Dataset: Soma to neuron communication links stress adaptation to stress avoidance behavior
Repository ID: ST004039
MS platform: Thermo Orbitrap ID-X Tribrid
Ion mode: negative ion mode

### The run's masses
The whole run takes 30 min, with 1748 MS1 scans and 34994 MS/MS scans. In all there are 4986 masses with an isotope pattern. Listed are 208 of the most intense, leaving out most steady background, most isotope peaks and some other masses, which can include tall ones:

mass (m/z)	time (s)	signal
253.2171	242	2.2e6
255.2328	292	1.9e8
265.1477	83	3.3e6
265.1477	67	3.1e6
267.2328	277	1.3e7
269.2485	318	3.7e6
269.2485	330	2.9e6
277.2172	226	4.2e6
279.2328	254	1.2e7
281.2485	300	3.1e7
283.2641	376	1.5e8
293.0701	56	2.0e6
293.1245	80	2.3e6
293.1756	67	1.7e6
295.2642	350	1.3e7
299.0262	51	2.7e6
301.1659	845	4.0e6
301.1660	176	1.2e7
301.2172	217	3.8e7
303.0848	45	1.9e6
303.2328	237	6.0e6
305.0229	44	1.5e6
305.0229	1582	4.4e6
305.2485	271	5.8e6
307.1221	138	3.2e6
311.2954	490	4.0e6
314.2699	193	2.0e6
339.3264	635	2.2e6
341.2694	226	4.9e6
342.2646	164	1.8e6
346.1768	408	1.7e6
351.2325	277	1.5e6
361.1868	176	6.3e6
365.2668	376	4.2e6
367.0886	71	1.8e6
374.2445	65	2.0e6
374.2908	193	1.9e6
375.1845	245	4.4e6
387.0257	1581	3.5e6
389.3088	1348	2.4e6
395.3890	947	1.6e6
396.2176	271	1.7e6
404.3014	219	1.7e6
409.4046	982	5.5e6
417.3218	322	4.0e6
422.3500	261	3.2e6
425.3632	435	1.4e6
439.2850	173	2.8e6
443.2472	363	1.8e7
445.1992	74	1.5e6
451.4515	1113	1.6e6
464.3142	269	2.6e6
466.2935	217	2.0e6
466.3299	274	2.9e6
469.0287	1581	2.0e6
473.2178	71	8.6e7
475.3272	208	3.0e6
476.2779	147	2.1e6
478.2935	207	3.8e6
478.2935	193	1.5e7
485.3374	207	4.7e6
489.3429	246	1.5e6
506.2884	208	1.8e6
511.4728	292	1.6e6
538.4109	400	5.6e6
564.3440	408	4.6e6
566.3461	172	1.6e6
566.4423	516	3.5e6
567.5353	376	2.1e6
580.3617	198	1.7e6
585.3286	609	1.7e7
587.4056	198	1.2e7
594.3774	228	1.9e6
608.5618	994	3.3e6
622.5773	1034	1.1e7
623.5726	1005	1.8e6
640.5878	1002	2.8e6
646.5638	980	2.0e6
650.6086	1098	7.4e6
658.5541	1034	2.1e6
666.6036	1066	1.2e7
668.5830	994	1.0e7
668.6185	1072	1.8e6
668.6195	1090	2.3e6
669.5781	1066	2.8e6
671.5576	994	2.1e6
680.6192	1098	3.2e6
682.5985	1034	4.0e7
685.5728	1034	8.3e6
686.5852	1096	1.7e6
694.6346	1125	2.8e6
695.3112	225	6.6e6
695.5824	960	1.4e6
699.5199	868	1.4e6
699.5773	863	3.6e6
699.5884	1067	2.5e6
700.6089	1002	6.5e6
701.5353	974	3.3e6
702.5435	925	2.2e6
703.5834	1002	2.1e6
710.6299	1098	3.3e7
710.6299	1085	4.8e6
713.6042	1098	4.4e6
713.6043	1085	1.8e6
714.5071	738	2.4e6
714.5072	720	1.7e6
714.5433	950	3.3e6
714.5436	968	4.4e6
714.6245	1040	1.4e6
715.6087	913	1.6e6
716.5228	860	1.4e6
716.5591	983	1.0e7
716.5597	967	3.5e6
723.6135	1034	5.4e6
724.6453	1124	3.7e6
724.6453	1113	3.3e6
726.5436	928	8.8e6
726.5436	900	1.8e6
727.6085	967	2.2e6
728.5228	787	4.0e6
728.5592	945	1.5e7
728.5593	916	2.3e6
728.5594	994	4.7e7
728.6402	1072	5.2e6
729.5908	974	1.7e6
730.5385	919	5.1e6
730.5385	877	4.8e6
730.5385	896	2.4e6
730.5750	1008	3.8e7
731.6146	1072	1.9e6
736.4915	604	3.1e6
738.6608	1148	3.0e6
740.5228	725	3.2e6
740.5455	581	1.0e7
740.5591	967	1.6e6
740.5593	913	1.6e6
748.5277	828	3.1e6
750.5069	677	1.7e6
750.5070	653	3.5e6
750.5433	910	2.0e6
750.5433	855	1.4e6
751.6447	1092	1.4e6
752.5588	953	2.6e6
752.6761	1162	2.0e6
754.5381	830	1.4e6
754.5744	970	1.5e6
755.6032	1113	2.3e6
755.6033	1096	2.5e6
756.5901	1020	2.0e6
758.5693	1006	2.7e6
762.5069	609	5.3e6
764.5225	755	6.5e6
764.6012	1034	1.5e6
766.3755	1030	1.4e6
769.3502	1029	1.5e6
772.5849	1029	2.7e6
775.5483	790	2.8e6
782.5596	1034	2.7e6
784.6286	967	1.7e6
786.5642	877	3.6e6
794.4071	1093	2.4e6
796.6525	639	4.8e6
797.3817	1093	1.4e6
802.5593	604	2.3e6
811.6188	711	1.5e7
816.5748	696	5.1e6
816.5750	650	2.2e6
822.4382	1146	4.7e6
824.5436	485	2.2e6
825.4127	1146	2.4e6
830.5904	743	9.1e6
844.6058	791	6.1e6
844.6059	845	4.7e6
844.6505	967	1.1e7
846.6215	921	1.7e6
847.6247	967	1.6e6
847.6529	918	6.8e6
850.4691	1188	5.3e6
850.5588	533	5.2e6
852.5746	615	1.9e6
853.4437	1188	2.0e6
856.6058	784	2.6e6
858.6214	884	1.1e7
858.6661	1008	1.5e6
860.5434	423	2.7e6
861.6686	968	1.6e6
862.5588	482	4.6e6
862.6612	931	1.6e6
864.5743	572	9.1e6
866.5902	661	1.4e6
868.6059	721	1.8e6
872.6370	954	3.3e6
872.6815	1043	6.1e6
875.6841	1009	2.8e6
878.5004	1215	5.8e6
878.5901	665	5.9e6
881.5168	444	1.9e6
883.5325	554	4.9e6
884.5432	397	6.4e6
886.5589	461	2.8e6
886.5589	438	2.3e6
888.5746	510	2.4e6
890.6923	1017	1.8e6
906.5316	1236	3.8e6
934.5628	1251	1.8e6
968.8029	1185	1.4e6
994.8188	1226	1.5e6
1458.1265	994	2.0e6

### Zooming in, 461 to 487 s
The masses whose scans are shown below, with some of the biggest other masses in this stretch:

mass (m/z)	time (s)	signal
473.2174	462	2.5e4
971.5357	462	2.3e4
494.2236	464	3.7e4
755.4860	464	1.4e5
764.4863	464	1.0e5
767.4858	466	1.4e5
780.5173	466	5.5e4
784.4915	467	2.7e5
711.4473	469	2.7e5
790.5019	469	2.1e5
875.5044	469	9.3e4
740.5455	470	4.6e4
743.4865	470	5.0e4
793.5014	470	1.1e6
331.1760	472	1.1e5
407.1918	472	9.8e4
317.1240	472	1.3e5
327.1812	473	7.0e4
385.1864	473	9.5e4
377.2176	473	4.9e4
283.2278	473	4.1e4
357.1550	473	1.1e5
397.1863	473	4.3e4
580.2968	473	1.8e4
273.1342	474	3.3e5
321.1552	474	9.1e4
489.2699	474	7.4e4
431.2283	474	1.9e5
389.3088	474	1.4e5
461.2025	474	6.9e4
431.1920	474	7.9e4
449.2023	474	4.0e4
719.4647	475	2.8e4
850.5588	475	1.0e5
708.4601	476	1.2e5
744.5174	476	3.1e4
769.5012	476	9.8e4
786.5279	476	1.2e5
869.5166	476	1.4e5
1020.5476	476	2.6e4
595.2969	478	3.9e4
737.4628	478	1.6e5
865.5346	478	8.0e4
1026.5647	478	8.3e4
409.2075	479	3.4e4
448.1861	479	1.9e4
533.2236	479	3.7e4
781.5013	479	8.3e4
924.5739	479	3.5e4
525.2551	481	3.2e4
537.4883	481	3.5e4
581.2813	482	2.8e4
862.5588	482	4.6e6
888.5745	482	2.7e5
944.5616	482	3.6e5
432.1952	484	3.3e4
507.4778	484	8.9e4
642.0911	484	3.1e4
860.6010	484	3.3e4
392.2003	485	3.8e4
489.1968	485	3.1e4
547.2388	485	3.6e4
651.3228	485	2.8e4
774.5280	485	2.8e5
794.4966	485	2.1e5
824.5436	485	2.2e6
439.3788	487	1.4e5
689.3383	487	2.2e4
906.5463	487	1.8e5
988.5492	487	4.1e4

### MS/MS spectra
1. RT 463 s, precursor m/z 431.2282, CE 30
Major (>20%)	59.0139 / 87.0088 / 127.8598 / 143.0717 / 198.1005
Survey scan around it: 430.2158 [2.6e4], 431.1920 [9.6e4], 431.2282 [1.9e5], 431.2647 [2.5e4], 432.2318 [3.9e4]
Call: Ion formula C21H35O9-; adduct and structure open. This scan alone may not settle the call. Confidence 0.93.
Peaks: 59.0139 C2H3O2-; 87.0088 C3H3O3-; 143.0717 C7H11O3-

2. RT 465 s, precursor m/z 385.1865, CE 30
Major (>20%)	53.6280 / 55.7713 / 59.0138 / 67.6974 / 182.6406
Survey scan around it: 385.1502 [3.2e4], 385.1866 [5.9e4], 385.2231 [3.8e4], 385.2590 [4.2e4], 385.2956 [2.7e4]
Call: Ion formula C19H29O8-; adduct and structure open. This scan alone may not settle the call. Some main peaks are unassigned, so the spectrum may be mixed. The spectrum may be mixed.

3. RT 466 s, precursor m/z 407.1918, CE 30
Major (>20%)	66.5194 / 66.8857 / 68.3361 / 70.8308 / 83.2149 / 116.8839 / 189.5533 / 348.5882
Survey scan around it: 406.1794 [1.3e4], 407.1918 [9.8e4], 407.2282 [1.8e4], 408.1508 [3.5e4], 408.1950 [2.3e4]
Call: Best ion formula, uncertain: C18H31O10-. This scan alone may not settle the call. Some main peaks are unassigned, so the spectrum may be mixed.

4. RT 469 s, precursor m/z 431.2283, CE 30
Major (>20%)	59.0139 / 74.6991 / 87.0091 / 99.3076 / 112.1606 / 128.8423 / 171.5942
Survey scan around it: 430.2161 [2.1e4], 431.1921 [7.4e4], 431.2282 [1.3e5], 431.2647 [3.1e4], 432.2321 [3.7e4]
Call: Ion formula C21H35O9-; adduct and structure open. This scan alone may not settle the call. Some main peaks are unassigned, so the spectrum may be mixed.

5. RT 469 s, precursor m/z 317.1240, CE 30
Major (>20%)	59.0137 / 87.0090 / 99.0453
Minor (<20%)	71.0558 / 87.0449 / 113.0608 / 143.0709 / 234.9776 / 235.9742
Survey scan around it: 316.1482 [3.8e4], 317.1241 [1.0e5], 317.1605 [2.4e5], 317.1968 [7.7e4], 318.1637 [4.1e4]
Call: Ion formula C14H21O8-; adduct and structure open. This scan alone may not settle the call. Confidence 0.93. The spectrum may be mixed.
Peaks: 59.0137 C2H3O2-; 87.0090 C3H3O3-; 87.0449 C4H7O2-; 99.0453 C5H7O2-; 113.0608 C6H9O2-; 143.0709 C7H11O3-

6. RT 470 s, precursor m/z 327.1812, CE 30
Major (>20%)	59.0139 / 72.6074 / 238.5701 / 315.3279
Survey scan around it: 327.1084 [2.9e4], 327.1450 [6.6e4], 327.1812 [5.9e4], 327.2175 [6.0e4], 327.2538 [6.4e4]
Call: Ion formula C17H27O6-; adduct and structure open. This scan alone may not settle the call. The spectrum may be mixed.

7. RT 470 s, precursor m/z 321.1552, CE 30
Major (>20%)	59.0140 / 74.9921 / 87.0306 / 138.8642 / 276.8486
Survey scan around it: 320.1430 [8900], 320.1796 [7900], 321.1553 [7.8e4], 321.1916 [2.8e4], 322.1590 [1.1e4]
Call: Best ion formula, uncertain: C14H25O8-. Some main peaks are unassigned, so the spectrum may be mixed.

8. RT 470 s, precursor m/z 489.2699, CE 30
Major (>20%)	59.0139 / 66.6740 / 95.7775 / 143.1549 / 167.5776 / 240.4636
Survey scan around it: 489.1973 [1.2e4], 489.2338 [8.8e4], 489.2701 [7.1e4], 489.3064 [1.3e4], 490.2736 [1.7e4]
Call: Best ion formula, uncertain: C24H41O10-. This ion alone may not settle the call. Some main peaks are unassigned, so the spectrum may be mixed. The spectrum may be mixed.

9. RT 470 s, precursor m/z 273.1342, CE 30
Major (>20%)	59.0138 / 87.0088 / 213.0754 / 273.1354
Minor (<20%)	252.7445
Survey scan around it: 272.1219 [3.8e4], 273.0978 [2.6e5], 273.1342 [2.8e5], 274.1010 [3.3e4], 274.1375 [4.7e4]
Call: Ion formula C13H21O6-; adduct and structure open. The spectrum may be mixed.

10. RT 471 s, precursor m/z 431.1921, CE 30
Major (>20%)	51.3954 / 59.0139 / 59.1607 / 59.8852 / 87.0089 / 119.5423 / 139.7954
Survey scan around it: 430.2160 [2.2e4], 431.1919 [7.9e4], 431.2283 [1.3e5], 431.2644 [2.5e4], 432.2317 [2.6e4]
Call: Ion formula C20H31O10-; adduct and structure open. This scan alone may not settle the call. Some main peaks are unassigned, so the spectrum may be mixed. The spectrum may be mixed.

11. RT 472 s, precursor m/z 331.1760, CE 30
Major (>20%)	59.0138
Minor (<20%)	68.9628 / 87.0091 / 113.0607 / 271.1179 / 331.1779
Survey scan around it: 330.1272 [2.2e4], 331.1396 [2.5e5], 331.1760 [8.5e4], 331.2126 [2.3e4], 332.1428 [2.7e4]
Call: Ion formula C16H27O7-; adduct and structure open. Confidence 0.98.
Peaks: 59.0138 C2H3O2-; 87.0091 C3H3O3-; 113.0607 C6H9O2-; 271.1179 C13H19O6- loss of C3H8O; 331.1779 C16H27O7- precursor

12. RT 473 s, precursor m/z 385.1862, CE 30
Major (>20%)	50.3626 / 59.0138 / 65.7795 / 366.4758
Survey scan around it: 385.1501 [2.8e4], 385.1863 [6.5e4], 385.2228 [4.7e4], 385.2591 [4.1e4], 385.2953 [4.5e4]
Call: Ion formula C19H29O8-; adduct and structure open. This scan alone may not settle the call. The spectrum may be mixed.

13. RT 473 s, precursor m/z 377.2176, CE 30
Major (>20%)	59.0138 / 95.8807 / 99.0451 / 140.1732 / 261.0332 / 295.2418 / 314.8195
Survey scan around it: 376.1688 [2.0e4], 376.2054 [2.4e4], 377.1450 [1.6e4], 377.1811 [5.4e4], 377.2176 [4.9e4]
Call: Best ion formula, uncertain: C18H33O8-. This scan alone may not settle the call. Some main peaks are unassigned, so the spectrum may be mixed. The spectrum may be mixed.

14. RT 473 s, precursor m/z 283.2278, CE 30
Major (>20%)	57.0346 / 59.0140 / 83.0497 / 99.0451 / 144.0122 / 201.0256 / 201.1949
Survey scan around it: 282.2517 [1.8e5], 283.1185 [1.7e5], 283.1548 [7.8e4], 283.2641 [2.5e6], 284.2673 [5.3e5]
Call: Ion formula C17H31O3-; adduct and structure open. This scan alone may not settle the call. Confidence 0.94. The spectrum may be mixed.
Peaks: 57.0346 C3H5O-; 59.0140 C2H3O2-; 83.0497 C5H7O-; 99.0451 C5H7O2-

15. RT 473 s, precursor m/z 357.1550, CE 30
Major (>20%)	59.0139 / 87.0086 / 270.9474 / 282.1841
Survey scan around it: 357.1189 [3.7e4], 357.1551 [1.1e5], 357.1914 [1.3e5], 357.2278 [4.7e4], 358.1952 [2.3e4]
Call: Ion formula C17H25O8-; adduct and structure open. Confidence 0.90.
Peaks: 59.0139 C2H3O2-; 87.0086 C3H3O3-

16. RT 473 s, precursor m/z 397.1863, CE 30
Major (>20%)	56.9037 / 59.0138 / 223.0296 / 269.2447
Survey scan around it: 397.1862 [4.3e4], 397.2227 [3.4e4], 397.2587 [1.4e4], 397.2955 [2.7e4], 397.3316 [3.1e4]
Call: Best ion formula, uncertain: C20H29O8-. This ion alone may not settle the call. Some main peaks are unassigned, so the spectrum may be mixed. The spectrum may be mixed.

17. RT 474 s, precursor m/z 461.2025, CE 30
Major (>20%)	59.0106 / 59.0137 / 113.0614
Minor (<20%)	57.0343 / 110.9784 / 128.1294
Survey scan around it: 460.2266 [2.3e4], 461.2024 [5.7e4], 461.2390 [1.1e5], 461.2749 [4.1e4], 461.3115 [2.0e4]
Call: Ion formula C21H33O11-; adduct and structure open. This scan alone may not settle the call. Confidence 0.97. The spectrum may be mixed.
Peaks: 57.0343 C3H5O-; 59.0137 C2H3O2-; 113.0614 C6H9O2-

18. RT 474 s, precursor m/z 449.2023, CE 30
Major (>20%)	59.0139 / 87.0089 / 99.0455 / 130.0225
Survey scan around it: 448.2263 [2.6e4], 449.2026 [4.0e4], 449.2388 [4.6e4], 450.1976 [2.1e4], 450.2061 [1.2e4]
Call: Best ion formula, uncertain: C20H33O11-. Confidence 0.84. The spectrum may be mixed.
Peaks: 59.0139 C2H3O2-; 87.0089 C3H3O3-; 99.0455 C5H7O2-

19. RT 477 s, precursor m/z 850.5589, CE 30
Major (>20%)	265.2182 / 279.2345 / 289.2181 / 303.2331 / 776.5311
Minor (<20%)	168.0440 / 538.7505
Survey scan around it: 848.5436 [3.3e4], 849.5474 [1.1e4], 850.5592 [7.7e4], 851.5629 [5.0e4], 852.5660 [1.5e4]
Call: Likely formula C45H78NO8P ([M+CH3COO]-, ion C47H81NO10P-). Confidence 0.78. Class: Glycerophospholipids.
Peaks: 168.0440 C4H11NO4P-; 265.2182 C17H29O2-; 289.2181 C19H29O2-; 303.2331 C20H31O2-

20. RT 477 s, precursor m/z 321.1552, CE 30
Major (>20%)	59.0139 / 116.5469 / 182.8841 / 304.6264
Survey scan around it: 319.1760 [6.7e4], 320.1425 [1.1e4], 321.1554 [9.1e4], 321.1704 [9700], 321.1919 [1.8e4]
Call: Best ion formula, uncertain: C14H25O8-. This scan alone may not settle the call. Confidence 0.90.
Peaks: 59.0139 C2H3O2-

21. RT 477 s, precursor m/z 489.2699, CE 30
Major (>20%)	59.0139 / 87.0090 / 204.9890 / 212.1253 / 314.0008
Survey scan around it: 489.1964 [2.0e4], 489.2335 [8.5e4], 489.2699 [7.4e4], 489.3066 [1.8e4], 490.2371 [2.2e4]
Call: Best ion formula, uncertain: C24H41O10-. This ion alone may not settle the call. Confidence 0.85. The spectrum may be mixed.
Peaks: 59.0139 C2H3O2-; 87.0090 C3H3O3-

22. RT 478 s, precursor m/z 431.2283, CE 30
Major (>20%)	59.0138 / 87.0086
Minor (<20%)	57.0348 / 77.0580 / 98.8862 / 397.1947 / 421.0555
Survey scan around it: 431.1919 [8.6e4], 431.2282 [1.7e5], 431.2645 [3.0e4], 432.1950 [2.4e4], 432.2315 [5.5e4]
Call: Best ion formula, uncertain: C21H35O9-. Confidence 0.73.
Peaks: 57.0348 C3H5O-; 59.0138 C2H3O2-; 87.0086 C3H3O3-

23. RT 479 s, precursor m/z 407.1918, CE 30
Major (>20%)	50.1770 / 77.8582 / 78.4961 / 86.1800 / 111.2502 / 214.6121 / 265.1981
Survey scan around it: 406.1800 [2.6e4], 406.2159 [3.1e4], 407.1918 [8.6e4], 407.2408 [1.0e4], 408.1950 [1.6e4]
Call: Best ion formula, uncertain: C18H31O10-. This scan alone may not settle the call. Some main peaks are unassigned, so the spectrum may be mixed.

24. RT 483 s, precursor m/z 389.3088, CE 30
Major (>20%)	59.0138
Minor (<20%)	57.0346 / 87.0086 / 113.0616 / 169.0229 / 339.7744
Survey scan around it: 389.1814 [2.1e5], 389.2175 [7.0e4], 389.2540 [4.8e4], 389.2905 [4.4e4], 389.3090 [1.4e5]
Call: Formula candidates: C22H45O3S-, score 0.45. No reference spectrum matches. The spectrum may be mixed.

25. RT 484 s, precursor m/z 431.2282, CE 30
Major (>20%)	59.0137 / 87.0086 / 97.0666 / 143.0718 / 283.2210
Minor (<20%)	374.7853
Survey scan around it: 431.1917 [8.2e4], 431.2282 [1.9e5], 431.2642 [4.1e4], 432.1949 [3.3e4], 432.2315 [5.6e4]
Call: Best ion formula, uncertain: C21H35O9-. Confidence 0.85.
Peaks: 59.0137 C2H3O2-; 87.0086 C3H3O3-; 97.0666 C6H9O-; 143.0718 C7H11O3-

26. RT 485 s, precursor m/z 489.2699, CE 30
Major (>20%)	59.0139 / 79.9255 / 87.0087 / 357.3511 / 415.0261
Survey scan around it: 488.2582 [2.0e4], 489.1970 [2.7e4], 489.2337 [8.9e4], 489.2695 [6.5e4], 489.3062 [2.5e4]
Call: Best ion formula, uncertain: C24H41O10-. This ion alone may not settle the call. Confidence 0.77. The spectrum may be mixed.
Peaks: 59.0139 C2H3O2-; 87.0087 C3H3O3-

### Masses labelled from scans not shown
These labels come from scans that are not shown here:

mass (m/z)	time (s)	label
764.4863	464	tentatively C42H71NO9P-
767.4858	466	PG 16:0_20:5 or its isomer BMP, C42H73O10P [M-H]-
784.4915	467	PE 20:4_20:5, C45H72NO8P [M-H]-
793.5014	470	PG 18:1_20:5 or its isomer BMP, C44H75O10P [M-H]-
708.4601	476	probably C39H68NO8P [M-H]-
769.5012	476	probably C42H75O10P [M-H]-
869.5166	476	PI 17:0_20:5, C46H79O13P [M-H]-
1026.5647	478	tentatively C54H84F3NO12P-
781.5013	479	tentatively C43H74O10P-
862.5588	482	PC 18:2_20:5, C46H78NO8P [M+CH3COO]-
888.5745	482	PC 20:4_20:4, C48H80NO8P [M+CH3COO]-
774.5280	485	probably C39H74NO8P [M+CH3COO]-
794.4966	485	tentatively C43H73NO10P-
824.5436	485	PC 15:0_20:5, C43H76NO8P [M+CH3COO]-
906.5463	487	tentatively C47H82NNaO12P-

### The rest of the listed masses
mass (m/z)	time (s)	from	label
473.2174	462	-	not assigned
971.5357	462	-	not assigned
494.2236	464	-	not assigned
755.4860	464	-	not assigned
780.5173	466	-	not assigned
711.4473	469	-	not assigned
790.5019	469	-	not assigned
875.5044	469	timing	probably [M-H+CH3COONa]- of the molecule that gives 793.5014 (PG 18:1_20:5 or its isomer BMP)
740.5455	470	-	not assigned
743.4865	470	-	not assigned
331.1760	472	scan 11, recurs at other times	C16H27O7- (perhaps background, or a peak's tail)
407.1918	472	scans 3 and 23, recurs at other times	tentatively C18H31O10- (the spectrum may be mixed) (perhaps background, or a peak's tail)
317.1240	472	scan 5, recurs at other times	probably C14H21O8- (the spectrum may be mixed) (perhaps background, or a peak's tail)
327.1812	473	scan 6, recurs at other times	probably C17H27O6- (the spectrum may be mixed) (perhaps background, or a peak's tail)
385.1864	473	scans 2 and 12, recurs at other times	probably C19H29O8- (the spectrum may be mixed) (perhaps background, or a peak's tail)
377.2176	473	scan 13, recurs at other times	tentatively C18H33O8- (the spectrum may be mixed) (perhaps background, or a peak's tail)
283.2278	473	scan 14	probably C17H31O3- (the spectrum may be mixed)
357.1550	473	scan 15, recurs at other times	C17H25O8- (perhaps background, or a peak's tail)
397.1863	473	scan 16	tentatively C20H29O8- (the spectrum may be mixed)
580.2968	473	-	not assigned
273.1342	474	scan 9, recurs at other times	probably C13H21O6- (the spectrum may be mixed) (perhaps background, or a peak's tail)
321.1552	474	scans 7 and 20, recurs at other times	tentatively C14H25O8- (the spectrum may be mixed) (perhaps background, or a peak's tail)
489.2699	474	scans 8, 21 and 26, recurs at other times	tentatively C24H41O10- (the spectrum may be mixed) (perhaps background, or a peak's tail)
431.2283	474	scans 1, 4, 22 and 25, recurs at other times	probably C21H35O9- (perhaps background, or a peak's tail)
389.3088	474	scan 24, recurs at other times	not assigned (perhaps background, or a peak's tail)
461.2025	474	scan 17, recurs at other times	probably C21H33O11- (the spectrum may be mixed) (perhaps background, or a peak's tail)
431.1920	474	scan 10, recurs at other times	probably C20H31O10- (the spectrum may be mixed) (perhaps background, or a peak's tail)
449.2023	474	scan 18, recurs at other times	tentatively C20H33O11- (the spectrum may be mixed) (perhaps background, or a peak's tail)
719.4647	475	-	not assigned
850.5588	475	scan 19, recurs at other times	probably C45H78NO8P [M+CH3COO]- (perhaps background, or a peak's tail)
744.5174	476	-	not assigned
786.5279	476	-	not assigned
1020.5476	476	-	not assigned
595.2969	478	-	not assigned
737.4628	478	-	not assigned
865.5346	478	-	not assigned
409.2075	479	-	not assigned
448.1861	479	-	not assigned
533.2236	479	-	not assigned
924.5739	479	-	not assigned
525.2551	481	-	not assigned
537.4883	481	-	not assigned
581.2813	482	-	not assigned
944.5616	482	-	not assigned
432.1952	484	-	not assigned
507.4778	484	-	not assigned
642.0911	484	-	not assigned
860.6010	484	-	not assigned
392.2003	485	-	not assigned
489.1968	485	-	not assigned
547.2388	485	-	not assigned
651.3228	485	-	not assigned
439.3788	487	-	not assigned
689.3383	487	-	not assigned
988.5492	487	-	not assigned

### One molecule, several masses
- At 470 s, 2 masses probably come from one molecule, PG 18:1_20:5 or its isomer BMP (C44H75O10P): 793.5014 [M-H]- and 875.5044 [M-H+CH3COONa]-.